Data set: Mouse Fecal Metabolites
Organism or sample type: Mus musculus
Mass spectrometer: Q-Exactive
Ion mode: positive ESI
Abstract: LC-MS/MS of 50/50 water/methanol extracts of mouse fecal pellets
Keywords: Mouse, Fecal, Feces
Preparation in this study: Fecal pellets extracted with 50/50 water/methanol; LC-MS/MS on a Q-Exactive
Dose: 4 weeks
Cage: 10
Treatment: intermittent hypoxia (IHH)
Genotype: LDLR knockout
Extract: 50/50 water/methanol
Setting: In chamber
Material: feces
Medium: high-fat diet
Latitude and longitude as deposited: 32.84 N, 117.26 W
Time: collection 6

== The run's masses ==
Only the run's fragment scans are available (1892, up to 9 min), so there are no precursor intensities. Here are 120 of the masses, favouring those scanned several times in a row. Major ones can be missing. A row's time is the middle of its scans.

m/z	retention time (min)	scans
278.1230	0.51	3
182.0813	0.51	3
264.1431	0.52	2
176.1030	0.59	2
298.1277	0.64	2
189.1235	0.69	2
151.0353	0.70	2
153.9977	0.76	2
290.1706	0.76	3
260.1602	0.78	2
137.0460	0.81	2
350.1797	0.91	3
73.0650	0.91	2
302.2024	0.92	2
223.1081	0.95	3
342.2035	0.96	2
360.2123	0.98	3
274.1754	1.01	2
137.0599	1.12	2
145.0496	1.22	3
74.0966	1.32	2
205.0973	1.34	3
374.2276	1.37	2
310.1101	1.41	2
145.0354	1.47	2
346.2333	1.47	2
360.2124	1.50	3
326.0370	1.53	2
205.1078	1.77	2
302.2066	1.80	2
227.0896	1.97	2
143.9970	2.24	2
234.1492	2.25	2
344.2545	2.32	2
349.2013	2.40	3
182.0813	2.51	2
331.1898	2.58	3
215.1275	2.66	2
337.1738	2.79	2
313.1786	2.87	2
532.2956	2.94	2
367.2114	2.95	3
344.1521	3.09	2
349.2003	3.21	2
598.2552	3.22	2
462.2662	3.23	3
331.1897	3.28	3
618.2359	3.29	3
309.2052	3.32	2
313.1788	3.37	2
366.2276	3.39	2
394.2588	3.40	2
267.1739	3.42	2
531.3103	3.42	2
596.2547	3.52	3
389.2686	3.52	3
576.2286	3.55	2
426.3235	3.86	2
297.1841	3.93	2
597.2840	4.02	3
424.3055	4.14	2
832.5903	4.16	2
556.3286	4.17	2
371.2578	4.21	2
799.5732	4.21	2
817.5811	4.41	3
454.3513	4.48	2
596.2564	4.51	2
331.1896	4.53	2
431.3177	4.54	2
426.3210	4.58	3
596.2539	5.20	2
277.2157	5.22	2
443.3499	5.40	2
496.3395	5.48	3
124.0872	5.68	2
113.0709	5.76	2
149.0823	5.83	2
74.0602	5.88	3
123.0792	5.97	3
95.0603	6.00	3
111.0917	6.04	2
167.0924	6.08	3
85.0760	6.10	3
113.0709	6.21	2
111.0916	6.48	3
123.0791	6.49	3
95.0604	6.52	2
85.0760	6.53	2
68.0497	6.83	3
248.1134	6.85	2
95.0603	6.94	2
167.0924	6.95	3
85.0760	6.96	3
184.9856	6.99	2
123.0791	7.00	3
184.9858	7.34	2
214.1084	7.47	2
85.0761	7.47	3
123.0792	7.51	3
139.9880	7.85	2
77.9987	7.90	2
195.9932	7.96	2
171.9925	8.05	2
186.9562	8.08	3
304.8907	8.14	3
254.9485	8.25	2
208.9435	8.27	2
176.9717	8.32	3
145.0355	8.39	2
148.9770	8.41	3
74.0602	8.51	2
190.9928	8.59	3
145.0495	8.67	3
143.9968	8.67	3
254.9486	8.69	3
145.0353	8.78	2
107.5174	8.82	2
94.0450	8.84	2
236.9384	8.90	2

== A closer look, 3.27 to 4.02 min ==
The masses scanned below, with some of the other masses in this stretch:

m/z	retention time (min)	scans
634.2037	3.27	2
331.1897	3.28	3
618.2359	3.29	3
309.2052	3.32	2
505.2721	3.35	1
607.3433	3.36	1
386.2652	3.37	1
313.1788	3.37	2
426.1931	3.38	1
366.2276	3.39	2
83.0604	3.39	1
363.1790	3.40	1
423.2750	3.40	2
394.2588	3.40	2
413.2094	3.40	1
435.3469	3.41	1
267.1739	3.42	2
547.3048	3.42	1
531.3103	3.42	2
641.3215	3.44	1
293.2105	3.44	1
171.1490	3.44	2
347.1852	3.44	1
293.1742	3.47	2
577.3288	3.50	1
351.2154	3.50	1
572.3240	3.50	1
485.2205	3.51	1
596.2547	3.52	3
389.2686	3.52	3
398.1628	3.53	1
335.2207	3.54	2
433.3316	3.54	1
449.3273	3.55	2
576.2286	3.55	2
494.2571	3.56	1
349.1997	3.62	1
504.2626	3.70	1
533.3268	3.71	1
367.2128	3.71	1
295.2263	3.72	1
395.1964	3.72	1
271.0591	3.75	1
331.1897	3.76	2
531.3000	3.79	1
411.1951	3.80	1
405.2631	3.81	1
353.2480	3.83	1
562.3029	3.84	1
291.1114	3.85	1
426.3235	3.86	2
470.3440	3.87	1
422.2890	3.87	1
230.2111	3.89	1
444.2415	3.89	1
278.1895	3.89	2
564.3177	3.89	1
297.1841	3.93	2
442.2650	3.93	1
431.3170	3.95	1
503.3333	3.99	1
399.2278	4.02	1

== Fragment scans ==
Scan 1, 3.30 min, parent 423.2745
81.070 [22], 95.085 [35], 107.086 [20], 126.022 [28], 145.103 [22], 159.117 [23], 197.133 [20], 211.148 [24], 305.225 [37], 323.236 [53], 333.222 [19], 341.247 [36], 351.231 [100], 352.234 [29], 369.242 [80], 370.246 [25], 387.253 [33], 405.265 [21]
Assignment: Precursor loses H2O to 405.265, 2 H2O to 387.253, 3 H2O to 369.242. Fragments with one fitting formula: 159.117 C12H15+, 107.086 C8H11+, 95.085 C7H11+, 81.070 C6H9+. Formula candidates: C25H35N4O2+ 0.29. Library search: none.

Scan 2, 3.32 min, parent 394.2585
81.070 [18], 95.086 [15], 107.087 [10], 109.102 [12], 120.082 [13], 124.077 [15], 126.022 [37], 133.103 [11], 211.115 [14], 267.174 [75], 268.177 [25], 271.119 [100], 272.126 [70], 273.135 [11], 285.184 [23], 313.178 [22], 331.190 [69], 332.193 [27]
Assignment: Likely formula C22H32O5 ([M+NH4]+, ion C22H36NO5+). Some main peaks are unassigned, so the spectrum may be mixed.

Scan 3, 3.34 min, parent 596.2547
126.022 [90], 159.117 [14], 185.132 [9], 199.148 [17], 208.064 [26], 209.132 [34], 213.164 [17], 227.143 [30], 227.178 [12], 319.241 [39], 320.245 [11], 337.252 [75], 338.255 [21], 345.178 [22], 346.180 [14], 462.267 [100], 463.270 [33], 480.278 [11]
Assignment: [M+H]+ of C26H45NO10S2; a weak lead is 3-Sulfocholyltaurine, CC(CCC(=O)NCCS(=O)(=O)O)C1CCC2C3C(O)CC4CC(OS(=O)(=O)O)CCC4(C)C3CC(O)C12C or something close to it. Class: Steroids and steroid derivatives.
Fragment ions:
  126.022 = C2H8NO3S+
  159.117 = C12H15+
  185.132 = C14H17+
  199.148 = C15H19+
  208.064 = C7H14NO4S+
  209.132 = C16H17+
  213.164 = C16H21+
  227.143 = C16H19O+
  227.178 = C17H23+
  319.241 = C24H31+
  337.252 = C24H33O+
  462.267 = C22H40NO9+
Ranked candidates for C26H45NO10S2 [M+H]+:
  3-Sulfocholyltaurine, CC(CCC(=O)NCCS(=O)(=O)O)C1CCC2C3C(O)CC4CC(OS(=O)(=O)O)CCC4(C)C3CC(O)C12C 0.40
  CC(CCC(=O)NCCS(=O)(=O)O)C1CCC2C3C(OS(=O)(=O)O)CC4CC(O)CCC4(C)C3CC(O)C12C 0.13
  CC(CCC(=O)NCCS(=O)(=O)O)C1CCC2C3C(OS(=O)(=O)O)C(O)C4CC(O)CCC4(C)C3CCC12C 0.06
  not listed 0.41

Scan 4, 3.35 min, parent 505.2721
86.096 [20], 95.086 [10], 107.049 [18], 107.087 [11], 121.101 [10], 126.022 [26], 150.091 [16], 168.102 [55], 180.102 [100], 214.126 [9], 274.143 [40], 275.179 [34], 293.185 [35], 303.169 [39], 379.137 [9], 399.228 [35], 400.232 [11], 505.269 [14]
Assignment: Ion formula probably C30H37N2O5+. This scan alone may not settle the call.
Fragment ions:
  86.096 = C5H12N+
  95.086 = C7H11+
  107.049 = C7H7O+
  107.087 = C8H11+
  121.101 = C9H13+
  150.091 = C9H12NO+
  168.102 = C9H14NO2+
  180.102 = C10H14NO2+
  274.143 = C16H20NO3+
  275.179 = C21H23+
  293.185 = C16H25N2O3+
  303.169 = C17H23N2O3+
  399.228 = C23H31N2O4+
  505.269 = C30H37N2O5+ (precursor)

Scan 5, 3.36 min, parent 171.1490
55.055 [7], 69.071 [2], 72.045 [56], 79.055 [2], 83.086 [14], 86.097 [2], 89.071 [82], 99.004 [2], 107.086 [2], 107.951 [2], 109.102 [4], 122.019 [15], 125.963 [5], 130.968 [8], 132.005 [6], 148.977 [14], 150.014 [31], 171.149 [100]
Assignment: Tentatively 3-Cyclohexyl-1,1-dimethylurea, CN(C)C(=O)NC1CCCCC1 (C9H18N2O, [M+H]+).
Fragment ions:
  55.055 = C4H7+
  72.045 = C3H6NO+ (loss of C6H13N)
  83.086 = C6H11+ (loss of C3H8N2O)
  89.071 = C3H9N2O+ (loss of C6H10)
  109.102 = C8H13+ (loss of CH6N2O)
  171.149 = C9H19N2O+ (precursor)
Ranked candidates for C9H18N2O [M+H]+:
  3-Cyclohexyl-1,1-dimethylurea, CN(C)C(=O)NC1CCCCC1 0.62
  not listed 0.38

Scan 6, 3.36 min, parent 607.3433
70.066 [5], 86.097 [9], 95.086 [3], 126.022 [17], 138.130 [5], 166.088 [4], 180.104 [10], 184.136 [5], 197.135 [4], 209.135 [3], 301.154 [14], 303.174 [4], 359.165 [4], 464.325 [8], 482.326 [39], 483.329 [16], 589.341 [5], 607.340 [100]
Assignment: Fragments with one fitting formula: 95.086 C7H11+, 86.097 C5H12N+, 70.066 C4H8N+. Often a marker: 86.097 (leucine or isoleucine immonium); isomers are possible. No confident formula. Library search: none.

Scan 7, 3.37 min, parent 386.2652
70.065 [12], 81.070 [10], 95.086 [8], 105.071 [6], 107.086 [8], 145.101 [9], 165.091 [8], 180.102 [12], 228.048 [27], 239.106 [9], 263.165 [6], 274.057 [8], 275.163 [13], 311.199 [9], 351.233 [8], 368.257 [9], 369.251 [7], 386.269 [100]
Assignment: Ion formula probably C24H36NO3+.

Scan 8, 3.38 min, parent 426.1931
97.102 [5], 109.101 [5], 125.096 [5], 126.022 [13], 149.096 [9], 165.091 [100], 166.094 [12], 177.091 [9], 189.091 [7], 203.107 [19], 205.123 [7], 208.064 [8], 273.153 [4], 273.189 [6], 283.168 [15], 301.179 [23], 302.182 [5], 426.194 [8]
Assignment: Likely formula C21H31NO6S ([M+H]+, ion C21H32NO6S+).
Fragment ions:
  97.102 = C7H13+
  109.101 = C8H13+
  125.096 = C8H13O+
  126.022 = C2H8NO3S+
  149.096 = C10H13O+
  165.091 = C10H13O2+
  177.091 = C11H13O2+
  189.091 = C12H13O2+
  203.107 = C13H15O2+
  205.123 = C13H17O2+
  208.064 = C7H14NO4S+
  273.153 = C14H25O3S+
  273.189 = C15H29O2S+
  283.168 = C19H23O2+
  301.179 = C19H25O3+
  426.194 = C21H32NO6S+ (precursor)

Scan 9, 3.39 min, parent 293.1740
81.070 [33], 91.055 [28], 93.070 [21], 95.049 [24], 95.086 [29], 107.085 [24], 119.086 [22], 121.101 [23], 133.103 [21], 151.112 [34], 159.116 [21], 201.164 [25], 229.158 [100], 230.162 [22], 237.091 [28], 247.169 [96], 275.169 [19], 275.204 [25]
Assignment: Precursor loses CH2O2 to 247.169, CH2O2 + H2O to 229.158. Formula candidates: C17H25O4+ 0.57. Top candidate: [M+H]+ of C17H24O4. Assuming C17H25O4+: assigned product ions: 247.169 C16H23O2+, 229.158 C16H21O+, 201.164 C15H21+, 159.116 C12H15+, 151.112 C10H15O+, 121.101 C9H13+, 119.086 C9H11+, 107.085 C8H11+, 95.086 C7H11+, 95.049 C6H7O+, 93.070 C7H9+, 91.055 C7H7+, 81.070 C6H9+. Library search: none. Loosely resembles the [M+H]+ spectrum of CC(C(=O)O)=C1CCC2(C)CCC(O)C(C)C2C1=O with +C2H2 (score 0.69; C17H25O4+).

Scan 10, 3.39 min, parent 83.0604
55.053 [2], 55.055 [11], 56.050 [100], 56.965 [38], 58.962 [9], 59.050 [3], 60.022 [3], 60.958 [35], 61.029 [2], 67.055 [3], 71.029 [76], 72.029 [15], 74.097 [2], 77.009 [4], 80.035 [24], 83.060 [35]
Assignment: Composition C4H7N2+; not identified further. This scan alone may not settle the call. Some main peaks are unassigned, so the spectrum may be mixed.

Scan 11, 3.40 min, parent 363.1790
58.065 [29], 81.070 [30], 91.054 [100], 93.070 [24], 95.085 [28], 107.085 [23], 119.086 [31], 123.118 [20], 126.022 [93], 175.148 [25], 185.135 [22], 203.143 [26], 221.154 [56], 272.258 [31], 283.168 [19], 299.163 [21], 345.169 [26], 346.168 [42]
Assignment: Likely formula C20H26O6 ([M+H]+, ion C20H27O6+).
Fragment ions:
  81.070 = C6H9+
  91.054 = C7H7+
  93.070 = C7H9+
  95.085 = C7H11+
  107.085 = C8H11+
  119.086 = C9H11+
  175.148 = C13H19+
  203.143 = C14H19O+
  221.154 = C14H21O2+
  283.168 = C19H23O2+ (loss of CH4O4)
  299.163 = C19H23O3+ (loss of CH2O2 + H2O)
  345.169 = C20H25O5+ (loss of H2O)

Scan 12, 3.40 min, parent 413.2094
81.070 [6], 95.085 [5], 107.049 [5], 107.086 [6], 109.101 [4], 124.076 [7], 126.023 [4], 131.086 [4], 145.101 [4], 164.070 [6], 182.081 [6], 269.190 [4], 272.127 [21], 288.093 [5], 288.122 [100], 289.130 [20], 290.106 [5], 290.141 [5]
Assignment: Fragments with one fitting formula: 107.086 C8H11+, 81.070 C6H9+. No confident formula. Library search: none.

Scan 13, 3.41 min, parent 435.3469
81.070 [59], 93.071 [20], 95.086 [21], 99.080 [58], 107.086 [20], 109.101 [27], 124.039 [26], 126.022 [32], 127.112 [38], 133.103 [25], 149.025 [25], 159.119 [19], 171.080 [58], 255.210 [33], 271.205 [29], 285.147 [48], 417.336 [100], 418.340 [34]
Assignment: Precursor loses H2O to 417.336. Fragments with one fitting formula: 109.101 C8H13+, 107.086 C8H11+, 95.086 C7H11+, 93.071 C7H9+, 81.070 C6H9+. No confident formula. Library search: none.

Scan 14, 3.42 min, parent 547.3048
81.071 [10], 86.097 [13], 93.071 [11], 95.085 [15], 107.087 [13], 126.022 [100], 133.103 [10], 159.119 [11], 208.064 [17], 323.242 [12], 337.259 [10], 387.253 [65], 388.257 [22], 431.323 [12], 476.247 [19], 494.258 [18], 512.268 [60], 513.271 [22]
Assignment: Ion formula probably C26H47N2O8S+. This ion alone may not settle the call.
Fragment ions:
  81.071 = C6H9+
  86.097 = C5H12N+
  93.071 = C7H9+
  95.085 = C7H11+
  107.087 = C8H11+
  126.022 = C2H8NO3S+
  208.064 = C7H14NO4S+
  337.259 = C17H37O6+
  387.253 = C24H35O4+
  476.247 = C26H38NO5S+
  494.258 = C26H40NO6S+ (loss of 2 H2O + NH3)
  512.268 = C26H42NO7S+ (loss of H2O + NH3)

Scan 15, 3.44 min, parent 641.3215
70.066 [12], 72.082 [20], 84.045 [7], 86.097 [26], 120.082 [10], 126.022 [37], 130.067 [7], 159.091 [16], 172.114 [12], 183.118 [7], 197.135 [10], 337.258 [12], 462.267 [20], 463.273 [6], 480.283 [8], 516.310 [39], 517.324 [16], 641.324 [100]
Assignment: Fragments with one fitting formula: 159.091 C10H11N2+, 86.097 C5H12N+, 84.045 C4H6NO+, 72.082 C4H10N+, 70.066 C4H8N+. Often a marker: 159.091 (tryptophan immonium), 86.097 (leucine or isoleucine immonium), 84.045 (glutamate or glutamine fragment); isomers are possible. No confident formula. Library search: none.

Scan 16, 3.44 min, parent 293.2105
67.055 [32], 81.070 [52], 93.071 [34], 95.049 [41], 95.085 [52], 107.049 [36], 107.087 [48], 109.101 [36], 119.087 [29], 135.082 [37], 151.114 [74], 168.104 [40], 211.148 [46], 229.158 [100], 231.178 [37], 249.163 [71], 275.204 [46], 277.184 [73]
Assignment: Fragments with one fitting formula: 109.101 C8H13+, 107.087 C8H11+, 95.085 C7H11+, 93.071 C7H9+, 81.070 C6H9+, 67.055 C5H7+. No confident formula. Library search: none.

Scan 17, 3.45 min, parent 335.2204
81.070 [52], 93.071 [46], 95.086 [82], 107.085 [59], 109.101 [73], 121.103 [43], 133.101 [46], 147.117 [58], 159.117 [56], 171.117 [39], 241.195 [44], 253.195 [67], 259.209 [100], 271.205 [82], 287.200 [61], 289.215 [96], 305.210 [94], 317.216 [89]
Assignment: Likely formula C20H30O4 ([M+H]+, ion C20H31O4+).
Fragment ions:
  81.070 = C6H9+
  93.071 = C7H9+
  95.086 = C7H11+
  107.085 = C8H11+
  109.101 = C8H13+
  133.101 = C10H13+
  147.117 = C11H15+
  159.117 = C12H15+
  171.117 = C13H15+
  241.195 = C18H25+ (loss of C2H6O4)
  253.195 = C19H25+
  271.205 = C19H27O+ (loss of CH2O2 + H2O)
  287.200 = C19H27O2+ (loss of CH4O2)
  289.215 = C19H29O2+ (loss of CH2O2)
  305.210 = C19H29O3+ (loss of CH2O)

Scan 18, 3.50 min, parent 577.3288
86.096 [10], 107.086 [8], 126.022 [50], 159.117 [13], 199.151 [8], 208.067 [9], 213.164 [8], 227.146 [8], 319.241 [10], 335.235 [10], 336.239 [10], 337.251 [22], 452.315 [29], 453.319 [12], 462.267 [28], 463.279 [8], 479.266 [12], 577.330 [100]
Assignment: Ion formula probably C31H49N2O6S+. Class: Steroids and steroid derivatives.
Fragment ions:
  86.096 = C5H12N+
  107.086 = C8H11+
  126.022 = C2H8NO3S+
  159.117 = C12H15+
  199.151 = C12H23S+
  208.067 = C10H12N2OS+•
  213.164 = C16H21+
  227.146 = C13H23OS+
  336.239 = C16H34NO6+
  452.315 = C29H42NO3+
  577.330 = C31H49N2O6S+ (precursor)

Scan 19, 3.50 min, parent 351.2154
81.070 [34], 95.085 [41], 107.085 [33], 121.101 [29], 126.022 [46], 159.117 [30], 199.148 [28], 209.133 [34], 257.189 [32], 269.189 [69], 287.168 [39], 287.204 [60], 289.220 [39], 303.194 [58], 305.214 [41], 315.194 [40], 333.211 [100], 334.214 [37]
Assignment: Precursor loses 2 H2O to 315.194. Fragments with one fitting formula: 159.117 C12H15+, 121.101 C9H13+, 107.085 C8H11+, 95.085 C7H11+, 81.070 C6H9+. No confident formula. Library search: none.

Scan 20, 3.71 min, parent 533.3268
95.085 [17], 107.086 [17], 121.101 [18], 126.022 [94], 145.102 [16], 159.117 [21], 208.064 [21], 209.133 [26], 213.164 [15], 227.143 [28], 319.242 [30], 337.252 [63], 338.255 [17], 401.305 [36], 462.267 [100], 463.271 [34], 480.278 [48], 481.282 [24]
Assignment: Tentatively taurohyocholic acid, CC(CCC(=O)NCCS(=O)(=O)O)C1CCC2C3C(O)C(O)C4CC(O)CCC4(C)C3CCC12C (C26H45NO7S, [M+NH4]+). Class: Steroids and steroid derivatives.
Fragment ions:
  95.085 = C7H11+
  107.086 = C8H11+
  121.101 = C9H13+
  126.022 = C2H8NO3S+
  145.102 = C11H13+
  159.117 = C12H15+
  208.064 = C7H14NO4S+
  213.164 = C16H21+
  227.143 = C16H19O+
  462.267 = C26H40NO4S+
  480.278 = C26H42NO5S+ (loss of 2 H2O + NH3)
Ranked candidates for C26H45NO7S [M+NH4]+:
  taurohyocholic acid, CC(CCC(=O)NCCS(=O)(=O)O)C1CCC2C3C(O)C(O)C4CC(O)CCC4(C)C3CCC12C 0.64
  CC(CCC(=O)NCCS(=O)(=O)O)C1CCC2C3(O)CCC4CC(O)CCC4(C)C3CC(O)C12C 0.05
  not listed 0.31

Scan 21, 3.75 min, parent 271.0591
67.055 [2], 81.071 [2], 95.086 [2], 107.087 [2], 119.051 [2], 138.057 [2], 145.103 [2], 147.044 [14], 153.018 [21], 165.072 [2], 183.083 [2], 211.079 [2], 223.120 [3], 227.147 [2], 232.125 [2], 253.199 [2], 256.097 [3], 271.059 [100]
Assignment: Ion formula probably C15H11O5+.
Fragment ions:
  147.044 = C9H7O2+
  153.018 = C7H5O4+
  271.059 = C15H11O5+ (precursor)

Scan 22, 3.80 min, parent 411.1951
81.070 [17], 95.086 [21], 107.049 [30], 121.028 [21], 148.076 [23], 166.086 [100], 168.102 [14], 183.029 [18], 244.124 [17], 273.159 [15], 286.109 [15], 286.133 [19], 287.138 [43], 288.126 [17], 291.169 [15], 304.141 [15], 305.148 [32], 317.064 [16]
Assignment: Fragments with one fitting formula: 95.086 C7H11+, 81.070 C6H9+. Formula candidates: C20H31N2O5S+ 0.28. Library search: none.

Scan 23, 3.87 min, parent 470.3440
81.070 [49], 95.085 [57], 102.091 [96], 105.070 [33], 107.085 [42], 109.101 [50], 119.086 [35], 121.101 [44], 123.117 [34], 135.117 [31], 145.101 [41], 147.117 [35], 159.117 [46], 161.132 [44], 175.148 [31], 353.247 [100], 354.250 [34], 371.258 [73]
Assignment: Ion formula probably C26H48NO6+.
Fragment ions:
  81.070 = C6H9+
  95.085 = C7H11+
  105.070 = C8H9+
  107.085 = C8H11+
  109.101 = C8H13+
  119.086 = C9H11+
  121.101 = C9H13+
  123.117 = C9H15+
  135.117 = C10H15+
  145.101 = C11H13+
  147.117 = C11H15+
  159.117 = C12H15+
  161.132 = C12H17+
  175.148 = C13H19+
  353.247 = C24H33O2+
  371.258 = C24H35O3+

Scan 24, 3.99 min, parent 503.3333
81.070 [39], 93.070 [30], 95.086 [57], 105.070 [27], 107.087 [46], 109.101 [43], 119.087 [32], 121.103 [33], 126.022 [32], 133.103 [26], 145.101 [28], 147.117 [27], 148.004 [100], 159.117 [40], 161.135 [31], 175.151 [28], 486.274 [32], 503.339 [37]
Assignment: Composition C30H47O6+; not identified further. This scan alone may not settle the call.

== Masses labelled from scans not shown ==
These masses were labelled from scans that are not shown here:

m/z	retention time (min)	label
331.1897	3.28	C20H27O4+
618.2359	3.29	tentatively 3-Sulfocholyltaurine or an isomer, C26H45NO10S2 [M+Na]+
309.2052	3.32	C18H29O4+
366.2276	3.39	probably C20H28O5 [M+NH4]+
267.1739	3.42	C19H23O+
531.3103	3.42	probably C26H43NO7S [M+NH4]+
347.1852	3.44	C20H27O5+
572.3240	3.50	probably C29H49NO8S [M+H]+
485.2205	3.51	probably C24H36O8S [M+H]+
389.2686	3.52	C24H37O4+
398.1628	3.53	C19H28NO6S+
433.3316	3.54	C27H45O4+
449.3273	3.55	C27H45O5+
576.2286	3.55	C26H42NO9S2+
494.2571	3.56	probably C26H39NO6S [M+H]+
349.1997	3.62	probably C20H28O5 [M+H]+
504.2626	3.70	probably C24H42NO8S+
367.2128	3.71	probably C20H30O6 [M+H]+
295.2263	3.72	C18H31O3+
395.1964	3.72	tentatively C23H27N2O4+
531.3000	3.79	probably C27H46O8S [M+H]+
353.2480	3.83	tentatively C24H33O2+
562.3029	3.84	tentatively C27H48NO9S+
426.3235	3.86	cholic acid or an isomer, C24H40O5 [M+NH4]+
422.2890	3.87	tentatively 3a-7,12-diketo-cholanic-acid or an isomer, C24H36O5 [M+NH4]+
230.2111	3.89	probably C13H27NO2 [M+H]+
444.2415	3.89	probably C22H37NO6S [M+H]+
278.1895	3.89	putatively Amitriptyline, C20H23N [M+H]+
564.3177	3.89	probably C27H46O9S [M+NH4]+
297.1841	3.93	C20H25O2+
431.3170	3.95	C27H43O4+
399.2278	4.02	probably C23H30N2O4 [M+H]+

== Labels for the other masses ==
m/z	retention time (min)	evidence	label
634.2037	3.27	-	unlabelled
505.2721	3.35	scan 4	tentatively C30H37N2O5+
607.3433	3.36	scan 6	unlabelled
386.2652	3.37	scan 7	tentatively C24H36NO3+
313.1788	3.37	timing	probably [M+H-2H2O]+ of the molecule that gives 366.2276 (C20H28O5)
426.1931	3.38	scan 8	probably C21H31NO6S [M+H]+
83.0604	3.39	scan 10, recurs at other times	probably C4H7N2+ (the spectrum may be mixed) (perhaps background, or a peak's tail)
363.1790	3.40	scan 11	probably C20H26O6 [M+H]+
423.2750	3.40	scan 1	unlabelled
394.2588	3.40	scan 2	probably C22H32O5 [M+NH4]+ (the spectrum may be mixed)
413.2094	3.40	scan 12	unlabelled
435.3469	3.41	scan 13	unlabelled
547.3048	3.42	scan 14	tentatively C26H47N2O8S+
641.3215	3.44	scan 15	unlabelled
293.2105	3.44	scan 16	unlabelled
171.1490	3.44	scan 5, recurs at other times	tentatively 3-Cyclohexyl-1,1-dimethylurea, C9H18N2O [M+H]+ (perhaps background, or a peak's tail)
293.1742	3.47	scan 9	unlabelled
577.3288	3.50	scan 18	tentatively C31H49N2O6S+
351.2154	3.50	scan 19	unlabelled
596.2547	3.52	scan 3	tentatively 3-Sulfocholyltaurine or an isomer, C26H45NO10S2 [M+H]+
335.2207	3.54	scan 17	probably C20H30O4 [M+H]+
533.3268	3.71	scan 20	tentatively taurohyocholic acid, C26H45NO7S [M+NH4]+
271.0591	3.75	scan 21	tentatively C15H11O5+
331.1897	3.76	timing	probably [M+H-2H2O]+ of the molecule that gives 367.2128 (C20H30O6)
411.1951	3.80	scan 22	unlabelled
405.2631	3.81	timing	probably [M+H]+ of the molecule that gives 422.2890 (tentatively 3a-7,12-diketo-cholanic-acid or an isomer)
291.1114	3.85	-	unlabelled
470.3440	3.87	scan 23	tentatively C26H48NO6+
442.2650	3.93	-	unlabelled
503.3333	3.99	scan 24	probably C30H47O6+

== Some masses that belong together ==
- At 3.39 min, 2 masses probably come from one molecule, C20H28O5: 366.2276 [M+NH4]+ and 313.1788 [M+H-2H2O]+.
- At 3.71 min, 2 masses probably come from one molecule, C20H30O6: 367.2128 [M+H]+ and 331.1897 [M+H-2H2O]+.
- At 3.87 min, 2 masses probably come from one molecule, tentatively 3a-7,12-diketo-cholanic-acid or an isomer (C24H36O5): 422.2890 [M+NH4]+ and 405.2631 [M+H]+.